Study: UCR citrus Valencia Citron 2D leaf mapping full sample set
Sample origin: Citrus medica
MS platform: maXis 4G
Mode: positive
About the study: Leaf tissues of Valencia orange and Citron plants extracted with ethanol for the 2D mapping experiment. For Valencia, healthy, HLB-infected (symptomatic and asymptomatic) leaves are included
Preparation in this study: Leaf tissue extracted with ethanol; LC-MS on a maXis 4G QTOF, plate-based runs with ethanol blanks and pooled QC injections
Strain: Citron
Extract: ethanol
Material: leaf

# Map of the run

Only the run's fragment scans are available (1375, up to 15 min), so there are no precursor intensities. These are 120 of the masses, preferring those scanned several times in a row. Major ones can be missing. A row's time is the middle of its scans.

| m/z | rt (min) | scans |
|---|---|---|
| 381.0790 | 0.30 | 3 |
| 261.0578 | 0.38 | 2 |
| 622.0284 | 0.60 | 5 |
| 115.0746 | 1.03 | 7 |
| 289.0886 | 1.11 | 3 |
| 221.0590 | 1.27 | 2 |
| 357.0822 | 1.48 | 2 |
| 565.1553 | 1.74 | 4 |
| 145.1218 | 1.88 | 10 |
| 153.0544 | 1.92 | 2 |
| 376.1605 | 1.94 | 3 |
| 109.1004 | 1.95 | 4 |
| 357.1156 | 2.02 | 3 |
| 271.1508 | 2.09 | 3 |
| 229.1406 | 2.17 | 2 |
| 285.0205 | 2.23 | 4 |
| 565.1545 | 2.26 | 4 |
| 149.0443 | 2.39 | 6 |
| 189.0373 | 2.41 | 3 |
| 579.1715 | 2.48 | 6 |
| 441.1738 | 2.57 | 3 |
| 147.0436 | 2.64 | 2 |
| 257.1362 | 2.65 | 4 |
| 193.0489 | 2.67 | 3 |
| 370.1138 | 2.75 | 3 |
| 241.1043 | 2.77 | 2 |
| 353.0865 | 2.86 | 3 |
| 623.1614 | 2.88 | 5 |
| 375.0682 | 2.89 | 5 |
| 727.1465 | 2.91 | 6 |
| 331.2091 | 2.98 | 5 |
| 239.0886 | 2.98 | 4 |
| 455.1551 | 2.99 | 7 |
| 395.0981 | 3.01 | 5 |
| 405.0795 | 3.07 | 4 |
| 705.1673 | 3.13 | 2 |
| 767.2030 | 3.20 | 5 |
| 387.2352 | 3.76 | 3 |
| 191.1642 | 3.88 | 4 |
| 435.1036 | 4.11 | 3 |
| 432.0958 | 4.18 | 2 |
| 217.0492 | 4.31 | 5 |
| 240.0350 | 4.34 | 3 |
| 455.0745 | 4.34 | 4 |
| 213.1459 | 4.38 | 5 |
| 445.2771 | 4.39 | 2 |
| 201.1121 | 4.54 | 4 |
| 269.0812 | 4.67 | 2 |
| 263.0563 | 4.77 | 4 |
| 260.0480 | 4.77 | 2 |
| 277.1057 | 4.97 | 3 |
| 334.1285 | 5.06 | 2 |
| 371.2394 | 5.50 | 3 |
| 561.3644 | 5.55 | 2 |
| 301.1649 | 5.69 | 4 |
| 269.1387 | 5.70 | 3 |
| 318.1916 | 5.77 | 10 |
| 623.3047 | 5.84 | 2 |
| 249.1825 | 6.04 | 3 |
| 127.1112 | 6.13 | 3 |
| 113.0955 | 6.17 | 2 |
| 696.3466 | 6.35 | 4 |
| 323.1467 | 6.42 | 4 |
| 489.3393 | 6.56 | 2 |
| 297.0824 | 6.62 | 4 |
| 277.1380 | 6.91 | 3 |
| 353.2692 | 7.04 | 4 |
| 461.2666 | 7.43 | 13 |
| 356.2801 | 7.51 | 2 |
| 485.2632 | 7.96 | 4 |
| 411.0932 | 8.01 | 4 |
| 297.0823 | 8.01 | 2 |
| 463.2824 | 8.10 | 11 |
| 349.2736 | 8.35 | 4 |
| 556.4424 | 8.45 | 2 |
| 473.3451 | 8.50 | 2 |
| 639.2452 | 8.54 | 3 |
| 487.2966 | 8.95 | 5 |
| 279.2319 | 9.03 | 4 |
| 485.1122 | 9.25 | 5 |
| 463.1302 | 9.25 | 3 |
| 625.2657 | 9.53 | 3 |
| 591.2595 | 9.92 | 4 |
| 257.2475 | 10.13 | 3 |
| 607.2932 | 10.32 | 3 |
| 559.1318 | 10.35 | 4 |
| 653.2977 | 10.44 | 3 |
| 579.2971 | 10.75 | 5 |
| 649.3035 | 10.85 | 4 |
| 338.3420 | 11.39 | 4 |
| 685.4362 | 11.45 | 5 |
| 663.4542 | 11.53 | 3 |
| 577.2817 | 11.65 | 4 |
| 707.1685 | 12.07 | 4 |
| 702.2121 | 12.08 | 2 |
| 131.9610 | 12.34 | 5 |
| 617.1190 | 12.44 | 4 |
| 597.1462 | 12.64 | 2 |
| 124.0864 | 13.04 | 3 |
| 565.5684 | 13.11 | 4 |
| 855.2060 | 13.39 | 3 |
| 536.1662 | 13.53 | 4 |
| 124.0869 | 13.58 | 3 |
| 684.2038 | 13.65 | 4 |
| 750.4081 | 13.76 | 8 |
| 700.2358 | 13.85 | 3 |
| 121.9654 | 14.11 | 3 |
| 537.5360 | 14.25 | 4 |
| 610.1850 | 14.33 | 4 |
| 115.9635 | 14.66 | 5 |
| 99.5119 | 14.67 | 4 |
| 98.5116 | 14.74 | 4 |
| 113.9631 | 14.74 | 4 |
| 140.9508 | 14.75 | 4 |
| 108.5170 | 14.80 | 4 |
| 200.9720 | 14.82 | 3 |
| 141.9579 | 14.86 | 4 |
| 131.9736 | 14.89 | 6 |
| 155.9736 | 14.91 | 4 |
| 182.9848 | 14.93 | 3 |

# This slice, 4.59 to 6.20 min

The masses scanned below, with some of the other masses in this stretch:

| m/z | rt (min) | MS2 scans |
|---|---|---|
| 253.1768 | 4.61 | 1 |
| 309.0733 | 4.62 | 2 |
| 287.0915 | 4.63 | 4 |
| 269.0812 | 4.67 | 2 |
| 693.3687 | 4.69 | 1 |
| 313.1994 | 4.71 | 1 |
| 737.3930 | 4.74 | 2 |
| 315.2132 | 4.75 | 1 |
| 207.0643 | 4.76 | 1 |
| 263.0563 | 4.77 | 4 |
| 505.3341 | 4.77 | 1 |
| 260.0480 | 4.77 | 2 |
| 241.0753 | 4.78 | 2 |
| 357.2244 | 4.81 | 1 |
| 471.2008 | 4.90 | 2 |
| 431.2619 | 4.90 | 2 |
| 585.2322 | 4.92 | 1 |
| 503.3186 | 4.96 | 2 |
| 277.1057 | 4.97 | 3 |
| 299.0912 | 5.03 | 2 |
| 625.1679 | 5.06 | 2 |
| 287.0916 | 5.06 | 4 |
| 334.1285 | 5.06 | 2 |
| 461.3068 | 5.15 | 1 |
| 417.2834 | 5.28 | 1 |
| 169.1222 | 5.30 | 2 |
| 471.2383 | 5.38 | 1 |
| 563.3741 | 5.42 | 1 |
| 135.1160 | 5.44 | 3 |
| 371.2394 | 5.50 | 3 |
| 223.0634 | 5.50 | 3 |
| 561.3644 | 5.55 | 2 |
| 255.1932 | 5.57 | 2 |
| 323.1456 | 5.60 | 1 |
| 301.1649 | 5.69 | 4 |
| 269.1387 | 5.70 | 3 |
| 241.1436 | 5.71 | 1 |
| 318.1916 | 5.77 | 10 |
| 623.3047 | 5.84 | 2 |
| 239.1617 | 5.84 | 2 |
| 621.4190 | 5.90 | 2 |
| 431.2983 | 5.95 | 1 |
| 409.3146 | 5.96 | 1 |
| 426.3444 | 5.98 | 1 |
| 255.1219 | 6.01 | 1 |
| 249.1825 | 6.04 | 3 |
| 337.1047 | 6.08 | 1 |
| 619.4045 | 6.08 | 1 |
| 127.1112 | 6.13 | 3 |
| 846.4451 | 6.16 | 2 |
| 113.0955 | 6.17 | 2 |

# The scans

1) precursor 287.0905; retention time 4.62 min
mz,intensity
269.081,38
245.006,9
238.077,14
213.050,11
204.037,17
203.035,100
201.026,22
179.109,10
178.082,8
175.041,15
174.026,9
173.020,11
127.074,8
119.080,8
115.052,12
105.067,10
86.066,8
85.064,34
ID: C16H15O5+; most likely C16H14O5 as [M+H]+. No structure assigned. Likely class: Coumarins and derivatives.
Chance of each structure: Heraclenin, CC1(C)OC1COc1c2occc2cc2ccc(=O)oc12 as [M+H]+, p=7%; HY-N3480, C=C(C)C(O)COc1c2occc2cc2ccc(=O)oc12 as [M+H]+, p=5%; Heraclenol, CC(C)(O)C(O)COc1c2occc2cc2ccc(=O)oc12 as [M+H-H2O]+, p=4%; not listed, p=84%
Fragment ions: 85.064 = C5H9O+; 203.035 = C11H7O4+ loss of C5H8O; 269.081 = C16H13O4+ loss of H2O

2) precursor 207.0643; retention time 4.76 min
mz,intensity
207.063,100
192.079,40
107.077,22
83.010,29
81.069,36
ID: Tentative composition C11H11O4+. A better scan would help confirm this.

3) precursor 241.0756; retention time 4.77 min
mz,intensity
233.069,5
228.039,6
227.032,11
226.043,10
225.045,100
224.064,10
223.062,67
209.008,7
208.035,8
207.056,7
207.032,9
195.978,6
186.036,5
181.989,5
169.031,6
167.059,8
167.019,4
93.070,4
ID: Likely siloxane background ion.

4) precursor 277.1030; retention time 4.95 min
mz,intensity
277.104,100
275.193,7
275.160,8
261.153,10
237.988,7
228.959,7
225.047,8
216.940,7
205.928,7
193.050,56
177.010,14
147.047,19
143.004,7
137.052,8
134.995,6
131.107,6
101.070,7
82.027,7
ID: Neutral losses: C6H8O6 to 101.070.

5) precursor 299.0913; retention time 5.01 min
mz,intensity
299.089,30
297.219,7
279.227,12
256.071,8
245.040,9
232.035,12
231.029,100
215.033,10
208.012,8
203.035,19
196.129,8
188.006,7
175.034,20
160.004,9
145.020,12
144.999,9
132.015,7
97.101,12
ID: The ion is C17H15O5+.
Chance of each structure for C17H16O6 [M+H-H2O]+: Byakangelicol, COc1c2ccoc2c(OCC2OC2(C)C)c2oc(=O)ccc12, p=16%; Apaensin, C=C(C)C(O)COc1c2ccoc2c(OC)c2oc(=O)ccc12, p=6%; C=C(C)C(O)COc1c2occc2c(OC)c2ccc(=O)oc12, p=3%; not listed, p=75%
Fragment ions: 203.035 = C11H7O4+ loss of C6H8O; 215.033 = C12H7O4+ loss of C5H8O; 231.029 = C12H7O5+ loss of C5H8; 299.089 = C17H15O5+ (precursor)

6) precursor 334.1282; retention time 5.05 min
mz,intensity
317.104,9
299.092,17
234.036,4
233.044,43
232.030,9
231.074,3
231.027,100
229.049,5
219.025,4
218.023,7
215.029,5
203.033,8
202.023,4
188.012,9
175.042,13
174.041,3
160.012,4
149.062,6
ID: [M+NH4]+ of C17H16O6; probably Byakangelicol, COc1c2ccoc2c(OCC2OC2(C)C)c2oc(=O)ccc12 or a near isomer. Likely class: Coumarins and derivatives.
Chance of each structure for C17H16O6 [M+NH4]+: Byakangelicol, COc1c2ccoc2c(OCC2OC2(C)C)c2oc(=O)ccc12, p=40%; Isobyakangelicol, COc1c2ccoc2c(OCC(=O)C(C)C)c2oc(=O)ccc12, p=19%; Apaensin, C=C(C)C(O)COc1c2ccoc2c(OC)c2oc(=O)ccc12, p=11%; not listed, p=30%
Fragment ions: 203.033 = C11H7O4+ loss of C6H13NO2; 229.049 = C13H9O4+ loss of C4H11NO2; 231.027 = C12H7O5+ loss of C5H13NO; 233.044 = C12H9O5+ loss of C5H11NO; 299.092 = C17H15O5+ loss of H2O + NH3

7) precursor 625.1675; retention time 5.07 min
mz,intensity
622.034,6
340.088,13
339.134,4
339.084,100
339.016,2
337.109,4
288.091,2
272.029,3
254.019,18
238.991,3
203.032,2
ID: Tentative composition C33H30NaO11+. Likely class: Coumarins and derivatives.
Chance of each structure for C33H30O11 [M+Na]+: COc1c2c(c(OCC3OC3(C)C)c3occc13)OC1(C=C2)OC(COc2c3ccoc3cc3oc(=O)ccc23)C(C)(C)O1, p=12%; C=C(C)C(COc1c2occc2c(OC)c2ccc(=O)oc12)OC(C)(C)C(O)COc1c2ccoc2cc2oc(=O)ccc12, p=7%; COc1c2ccoc2c(OCC2OC3(C=Cc4cc5ccoc5c(OCC5OC5(C)C)c4O3)OC2(C)C)c2oc(=O)ccc12 (in silico), p=3%; not listed, p=78%

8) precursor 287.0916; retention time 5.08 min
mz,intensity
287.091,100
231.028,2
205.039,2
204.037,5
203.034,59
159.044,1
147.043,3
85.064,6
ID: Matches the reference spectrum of Oxypeucedanin. Formula C16H14O5, ion [M+H]+, structure CC1(C)OC1COc1c2ccoc2cc2oc(=O)ccc12. Class: Phenylpropanoids and polyketides > Coumarins and derivatives.
Fragment ions: 147.043 = C9H7O2+ loss of C7H8O3; 159.044 = C10H7O2+ loss of C6H8O3; 203.034 = C11H7O4+ (piece *Oc1c2ccoc2cc2oc(=O)ccc12); 287.091 = C16H15O5+ (precursor)

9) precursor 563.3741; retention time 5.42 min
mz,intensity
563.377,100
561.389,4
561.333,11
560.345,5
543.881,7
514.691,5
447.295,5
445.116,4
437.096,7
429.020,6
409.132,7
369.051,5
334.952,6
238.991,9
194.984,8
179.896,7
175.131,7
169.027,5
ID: Tentative composition C27H56NaO10+. Another ion of the same compound would help confirm this.

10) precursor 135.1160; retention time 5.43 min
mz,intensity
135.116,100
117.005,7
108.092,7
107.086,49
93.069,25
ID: The ion is C10H15+.
Fragment ions: 93.069 = C7H9+ loss of C3H6; 107.086 = C8H11+ loss of C2H4; 135.116 = C10H15+ (precursor)

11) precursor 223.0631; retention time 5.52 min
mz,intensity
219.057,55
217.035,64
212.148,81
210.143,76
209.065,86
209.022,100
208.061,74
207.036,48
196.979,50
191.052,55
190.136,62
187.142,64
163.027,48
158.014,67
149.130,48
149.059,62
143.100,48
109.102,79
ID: Likely metal adduct ion. A better scan would help confirm this.

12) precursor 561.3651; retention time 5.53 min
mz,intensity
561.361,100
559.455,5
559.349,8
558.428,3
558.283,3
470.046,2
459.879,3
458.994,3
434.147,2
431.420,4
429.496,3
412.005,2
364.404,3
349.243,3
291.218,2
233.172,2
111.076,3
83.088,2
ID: Tentative composition C27H54NaO10+. Another ion of the same compound would help confirm this.

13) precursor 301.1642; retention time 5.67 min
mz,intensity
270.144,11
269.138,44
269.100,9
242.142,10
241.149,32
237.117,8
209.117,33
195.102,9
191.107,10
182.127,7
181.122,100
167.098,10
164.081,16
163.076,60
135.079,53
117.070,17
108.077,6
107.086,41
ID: C15H25O6+; most likely C15H24O6 as [M+H]+. No structure assigned.
Fragment ions: 107.086 = C8H11+ loss of C7H14O6; 117.070 = C9H9+; 135.079 = C9H11O+ loss of C6H14O5; 163.076 = C10H11O2+; 181.122 = C11H17O2+ loss of C4H8O4; 191.107 = C12H15O2+; 195.102 = C11H15O3+ loss of C4H10O3; 209.117 = C12H17O3+ loss of C3H8O3; 269.138 = C14H21O5+ loss of CH4O

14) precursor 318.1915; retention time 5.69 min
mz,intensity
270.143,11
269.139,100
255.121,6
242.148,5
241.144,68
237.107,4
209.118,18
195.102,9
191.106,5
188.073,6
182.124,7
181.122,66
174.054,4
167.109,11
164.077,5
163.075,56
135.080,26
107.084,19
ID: Appears at about the same time as scan 13, and together they fit one molecule, C15H24O6, as [M+H]+ there and [M+NH4]+ here. So this ion is probably C15H28NO6+.
Fragment ions: 107.084 = C8H11+; 135.080 = C9H11O+; 163.075 = C10H11O2+; 181.122 = C11H17O2+ loss of C4H11NO4; 191.106 = C12H15O2+; 209.118 = C12H17O3+; 241.144 = C13H21O4+ loss of C2H7NO2; 255.121 = C13H19O5+; 269.139 = C14H21O5+

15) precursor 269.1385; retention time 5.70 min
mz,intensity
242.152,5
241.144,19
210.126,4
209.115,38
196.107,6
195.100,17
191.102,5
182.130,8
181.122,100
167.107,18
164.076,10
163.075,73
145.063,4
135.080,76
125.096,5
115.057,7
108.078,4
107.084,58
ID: The ion is C14H21O5+.
Fragment ions: 107.084 = C8H11+ loss of C6H10O5; 125.096 = C8H13O+ loss of C6H8O4; 135.080 = C9H11O+ loss of C5H10O4; 163.075 = C10H11O2+ loss of C4H10O3; 167.107 = C10H15O2+ loss of C4H6O3; 181.122 = C11H17O2+ loss of C3H4O3; 195.100 = C11H15O3+ loss of C3H6O2; 241.144 = C13H21O4+ loss of CO

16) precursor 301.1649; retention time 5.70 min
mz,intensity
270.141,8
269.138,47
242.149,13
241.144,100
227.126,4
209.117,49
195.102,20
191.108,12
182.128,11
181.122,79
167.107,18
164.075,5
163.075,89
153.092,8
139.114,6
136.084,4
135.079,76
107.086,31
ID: C15H25O6+; most likely C15H24O6 as [M+H]+. No structure assigned.
Fragment ions: 107.086 = C8H11+ loss of C7H14O6; 135.079 = C9H11O+ loss of C6H14O5; 163.075 = C10H11O2+; 167.107 = C10H15O2+ loss of C5H10O4; 181.122 = C11H17O2+ loss of C4H8O4; 195.102 = C11H15O3+ loss of C4H10O3; 209.117 = C12H17O3+ loss of C3H8O3; 227.126 = C12H19O4+ loss of C3H6O2; 241.144 = C13H21O4+ loss of C2H4O2; 269.138 = C14H21O5+ loss of CH4O

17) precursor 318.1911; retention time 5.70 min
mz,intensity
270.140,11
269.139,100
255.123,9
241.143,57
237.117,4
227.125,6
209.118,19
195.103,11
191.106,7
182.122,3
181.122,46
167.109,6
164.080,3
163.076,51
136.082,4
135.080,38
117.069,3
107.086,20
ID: Elutes with scan 13, and together they fit one molecule, C15H24O6, as [M+H]+ there and [M+NH4]+ here. That would make the ion C15H28NO6+.
Fragment ions: 107.086 = C8H11+; 135.080 = C9H11O+; 163.076 = C10H11O2+; 181.122 = C11H17O2+ loss of C4H11NO4; 191.106 = C12H15O2+; 209.118 = C12H17O3+; 241.143 = C13H21O4+ loss of C2H7NO2; 255.123 = C13H19O5+; 269.139 = C14H21O5+

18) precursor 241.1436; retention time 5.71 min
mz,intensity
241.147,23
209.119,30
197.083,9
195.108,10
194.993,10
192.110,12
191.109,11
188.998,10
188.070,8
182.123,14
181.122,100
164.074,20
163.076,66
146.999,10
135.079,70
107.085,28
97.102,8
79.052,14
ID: Tentative composition C13H21O4+. A better scan would help confirm this.

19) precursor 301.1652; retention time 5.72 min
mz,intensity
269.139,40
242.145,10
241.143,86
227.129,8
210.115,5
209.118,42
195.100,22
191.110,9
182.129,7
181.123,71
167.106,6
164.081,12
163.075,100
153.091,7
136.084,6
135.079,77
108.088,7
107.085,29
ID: C15H25O6+; most likely C15H24O6 as [M+H]+. No structure assigned.
Fragment ions: 107.085 = C8H11+ loss of C7H14O6; 135.079 = C9H11O+ loss of C6H14O5; 153.091 = C9H13O2+ loss of C6H12O4; 163.075 = C10H11O2+; 167.106 = C10H15O2+ loss of C5H10O4; 195.100 = C11H15O3+ loss of C4H10O3; 209.118 = C12H17O3+ loss of C3H8O3; 241.143 = C13H21O4+ loss of C2H4O2; 269.139 = C14H21O5+ loss of CH4O

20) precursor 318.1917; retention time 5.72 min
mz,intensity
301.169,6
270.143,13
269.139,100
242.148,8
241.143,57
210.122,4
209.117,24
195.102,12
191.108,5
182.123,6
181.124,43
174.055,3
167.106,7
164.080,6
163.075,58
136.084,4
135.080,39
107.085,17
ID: Elutes with scan 13, and the two masses fit one molecule, C15H24O6, as [M+H]+ there and [M+NH4]+ here. So this ion is probably C15H28NO6+.
Fragment ions: 107.085 = C8H11+; 135.080 = C9H11O+; 163.075 = C10H11O2+; 167.106 = C10H15O2+ loss of C5H13NO4; 209.117 = C12H17O3+; 241.143 = C13H21O4+ loss of C2H7NO2; 269.139 = C14H21O5+

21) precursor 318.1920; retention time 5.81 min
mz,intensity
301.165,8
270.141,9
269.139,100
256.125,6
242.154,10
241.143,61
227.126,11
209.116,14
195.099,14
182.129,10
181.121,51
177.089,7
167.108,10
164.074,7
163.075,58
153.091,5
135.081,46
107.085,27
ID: Elutes with scan 13, and together they fit one molecule, C15H24O6, as [M+H]+ there and [M+NH4]+ here. The ion is then C15H28NO6+.
Fragment ions: 107.085 = C8H11+; 135.081 = C9H11O+; 153.091 = C9H13O2+ loss of C6H15NO4; 163.075 = C10H11O2+; 181.121 = C11H17O2+ loss of C4H11NO4; 209.116 = C12H17O3+; 227.126 = C12H19O4+ loss of C3H9NO2; 241.143 = C13H21O4+ loss of C2H7NO2; 269.139 = C14H21O5+; 301.165 = C15H25O6+ loss of NH3

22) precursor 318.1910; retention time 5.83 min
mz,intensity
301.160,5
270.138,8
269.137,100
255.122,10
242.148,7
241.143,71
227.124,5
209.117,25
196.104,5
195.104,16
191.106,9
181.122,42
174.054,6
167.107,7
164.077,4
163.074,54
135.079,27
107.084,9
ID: Appears at about the same time as scan 13, and the two masses fit one molecule, C15H24O6, as [M+H]+ there and [M+NH4]+ here. So this ion is probably C15H28NO6+.
Fragment ions: 107.084 = C8H11+; 135.079 = C9H11O+; 163.074 = C10H11O2+; 167.107 = C10H15O2+ loss of C5H13NO4; 174.054 = C10H8NO2+; 181.122 = C11H17O2+ loss of C4H11NO4; 191.106 = C12H15O2+; 209.117 = C12H17O3+; 241.143 = C13H21O4+ loss of C2H7NO2; 255.122 = C13H19O5+; 269.137 = C14H21O5+

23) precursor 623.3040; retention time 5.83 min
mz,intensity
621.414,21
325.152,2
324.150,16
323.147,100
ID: Tentative composition C30H48NaO12+.

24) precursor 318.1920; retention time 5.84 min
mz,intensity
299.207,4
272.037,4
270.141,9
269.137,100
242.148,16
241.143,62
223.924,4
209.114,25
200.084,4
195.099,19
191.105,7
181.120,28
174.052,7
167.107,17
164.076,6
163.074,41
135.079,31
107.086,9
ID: Comes out with scan 13, and the two masses fit one molecule, C15H24O6, as [M+H]+ there and [M+NH4]+ here. The ion is then C15H28NO6+.
Fragment ions: 107.086 = C8H11+; 135.079 = C9H11O+; 163.074 = C10H11O2+; 167.107 = C10H15O2+ loss of C5H13NO4; 191.105 = C12H15O2+; 241.143 = C13H21O4+ loss of C2H7NO2; 269.137 = C14H21O5+

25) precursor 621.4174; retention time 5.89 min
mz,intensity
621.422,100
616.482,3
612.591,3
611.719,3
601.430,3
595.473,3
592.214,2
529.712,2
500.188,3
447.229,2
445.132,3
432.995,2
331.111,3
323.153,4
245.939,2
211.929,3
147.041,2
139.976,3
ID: The ion is C30H62NaO11+. Another ion of the same compound would help confirm this.

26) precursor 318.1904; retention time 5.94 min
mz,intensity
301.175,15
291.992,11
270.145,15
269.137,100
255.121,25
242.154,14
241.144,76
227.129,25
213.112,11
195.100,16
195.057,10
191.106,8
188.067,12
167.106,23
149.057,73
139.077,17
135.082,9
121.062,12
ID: This mass peaks at the same time as that of scan 13, and the two masses fit one molecule, C15H24O6, as [M+H]+ there and [M+NH4]+ here. That would make the ion C15H28NO6+.
Fragment ions: 167.106 = C10H15O2+ loss of C5H13NO4; 191.106 = C12H15O2+; 213.112 = C11H17O4+ loss of C4H11NO2; 227.129 = C12H19O4+ loss of C3H9NO2; 241.144 = C13H21O4+ loss of C2H7NO2; 255.121 = C13H19O5+; 269.137 = C14H21O5+

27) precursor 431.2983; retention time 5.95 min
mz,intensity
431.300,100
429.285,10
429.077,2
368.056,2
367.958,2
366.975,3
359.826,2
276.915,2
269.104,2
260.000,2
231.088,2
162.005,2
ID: Tentative composition C21H44NaO7+. Another ion of the same compound would help confirm this.

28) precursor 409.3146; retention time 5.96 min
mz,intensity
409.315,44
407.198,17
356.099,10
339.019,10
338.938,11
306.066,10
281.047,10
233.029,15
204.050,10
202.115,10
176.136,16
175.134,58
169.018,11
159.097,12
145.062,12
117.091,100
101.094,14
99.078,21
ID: Tentative composition C21H45O7+. A better scan would help confirm this.

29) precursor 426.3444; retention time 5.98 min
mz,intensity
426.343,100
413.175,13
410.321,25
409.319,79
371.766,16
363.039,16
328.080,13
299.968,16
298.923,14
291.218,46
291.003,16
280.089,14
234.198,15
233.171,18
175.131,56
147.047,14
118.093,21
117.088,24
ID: Neutral losses: NH3 to 409.319.

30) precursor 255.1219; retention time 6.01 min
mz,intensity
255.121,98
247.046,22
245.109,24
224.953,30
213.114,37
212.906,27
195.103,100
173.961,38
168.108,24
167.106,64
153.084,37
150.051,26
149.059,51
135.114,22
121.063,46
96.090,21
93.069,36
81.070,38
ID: Tentative composition C13H19O5+.

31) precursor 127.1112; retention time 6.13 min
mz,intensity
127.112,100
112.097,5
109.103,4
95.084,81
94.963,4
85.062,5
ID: C8H15O+; most likely C8H14O as [M+H]+. No structure assigned.
Fragment ions: 95.084 = C7H11+ loss of CH4O; 127.112 = C8H15O+ (precursor)

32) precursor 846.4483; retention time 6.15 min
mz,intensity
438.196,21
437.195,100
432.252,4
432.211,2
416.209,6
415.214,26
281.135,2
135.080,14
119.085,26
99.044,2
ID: [2M+NH4]+ of C24H30O6; a weak lead is Dimethyldibenzylidene sorbitol, Cc1ccc(C2OC3COC(c4ccc(C)c(C)c4)OC3C(C(O)CO)O2)cc1C or something close to it. Another ion of the same compound would help confirm this.
Fragment ions: 119.085 = C9H11+; 135.080 = C9H11O+; 415.214 = C17H35O11+; 432.252 = C28H34NO3+; 437.195 = C26H29O6+

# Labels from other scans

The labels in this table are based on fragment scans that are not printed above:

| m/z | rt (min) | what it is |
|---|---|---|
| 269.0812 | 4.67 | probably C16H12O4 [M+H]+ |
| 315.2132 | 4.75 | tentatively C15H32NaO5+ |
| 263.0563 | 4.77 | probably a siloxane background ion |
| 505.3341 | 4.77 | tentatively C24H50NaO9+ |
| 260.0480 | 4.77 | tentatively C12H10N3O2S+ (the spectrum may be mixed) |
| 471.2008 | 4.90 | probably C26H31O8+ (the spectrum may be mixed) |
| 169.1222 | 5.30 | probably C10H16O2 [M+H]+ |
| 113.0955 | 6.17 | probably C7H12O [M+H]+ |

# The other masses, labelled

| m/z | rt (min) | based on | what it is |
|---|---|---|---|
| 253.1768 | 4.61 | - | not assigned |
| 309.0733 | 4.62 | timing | probably [M+Na]+ of the molecule that gives 287.0915 (C16H14O5) |
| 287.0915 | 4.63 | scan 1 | probably C16H14O5 [M+H]+ |
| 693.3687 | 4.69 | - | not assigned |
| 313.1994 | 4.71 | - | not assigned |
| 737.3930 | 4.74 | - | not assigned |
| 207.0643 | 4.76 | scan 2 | tentatively C11H11O4+ |
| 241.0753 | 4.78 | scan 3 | probably a siloxane background ion |
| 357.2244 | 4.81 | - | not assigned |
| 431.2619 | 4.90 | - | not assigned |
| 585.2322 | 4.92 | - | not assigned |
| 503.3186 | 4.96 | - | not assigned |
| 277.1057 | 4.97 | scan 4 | not assigned |
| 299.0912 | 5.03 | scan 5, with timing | probably [M+H-H2O]+ of the molecule that gives 334.1285 (likely Byakangelicol or an isomer) |
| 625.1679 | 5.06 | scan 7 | tentatively C33H30NaO11+ |
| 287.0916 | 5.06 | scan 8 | putatively Oxypeucedanin, C16H14O5 [M+H]+ |
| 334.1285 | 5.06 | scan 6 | likely Byakangelicol or an isomer, C17H16O6 [M+NH4]+ |
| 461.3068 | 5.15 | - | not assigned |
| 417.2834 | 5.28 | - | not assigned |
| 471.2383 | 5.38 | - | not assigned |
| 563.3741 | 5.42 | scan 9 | tentatively C27H56NaO10+ |
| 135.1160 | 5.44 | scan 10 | C10H15+ |
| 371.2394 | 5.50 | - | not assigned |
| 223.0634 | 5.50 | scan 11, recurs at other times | probably a metal adduct ion (perhaps background, or a peak's tail) |
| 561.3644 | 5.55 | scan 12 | tentatively C27H54NaO10+ |
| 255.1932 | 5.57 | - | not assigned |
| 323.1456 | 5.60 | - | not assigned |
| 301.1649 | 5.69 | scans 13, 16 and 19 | probably C15H24O6 [M+H]+ |
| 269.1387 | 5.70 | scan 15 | C14H21O5+ |
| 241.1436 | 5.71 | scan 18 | tentatively C13H21O4+ |
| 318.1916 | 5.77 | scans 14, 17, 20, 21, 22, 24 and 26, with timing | probably [M+NH4]+ of the molecule that gives 301.1649 (C15H24O6) |
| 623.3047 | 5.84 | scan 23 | tentatively C30H48NaO12+ |
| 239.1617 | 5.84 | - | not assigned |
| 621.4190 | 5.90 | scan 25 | probably C30H62NaO11+ |
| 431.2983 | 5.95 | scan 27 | tentatively C21H44NaO7+ |
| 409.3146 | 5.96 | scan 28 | tentatively C21H45O7+ |
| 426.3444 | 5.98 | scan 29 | not assigned |
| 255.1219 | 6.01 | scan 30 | tentatively C13H19O5+ |
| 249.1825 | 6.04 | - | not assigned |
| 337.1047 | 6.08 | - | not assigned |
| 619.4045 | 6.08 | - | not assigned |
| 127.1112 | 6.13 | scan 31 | probably C8H14O [M+H]+ |
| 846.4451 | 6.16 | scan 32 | tentatively Dimethyldibenzylidene sorbitol or an isomer, C24H30O6 [2M+NH4]+ |

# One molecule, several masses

- At 4.63 min, 2 masses probably come from one molecule, C16H14O5: 287.0915 [M+H]+ and 309.0733 [M+Na]+.
- At 5.06 min, 2 masses probably come from one molecule, likely Byakangelicol or an isomer (C17H16O6): 334.1285 [M+NH4]+ and 299.0912 [M+H-H2O]+.
- At 5.69 min, 2 masses probably come from one molecule, C15H24O6: 301.1649 [M+H]+ and 318.1916 [M+NH4]+.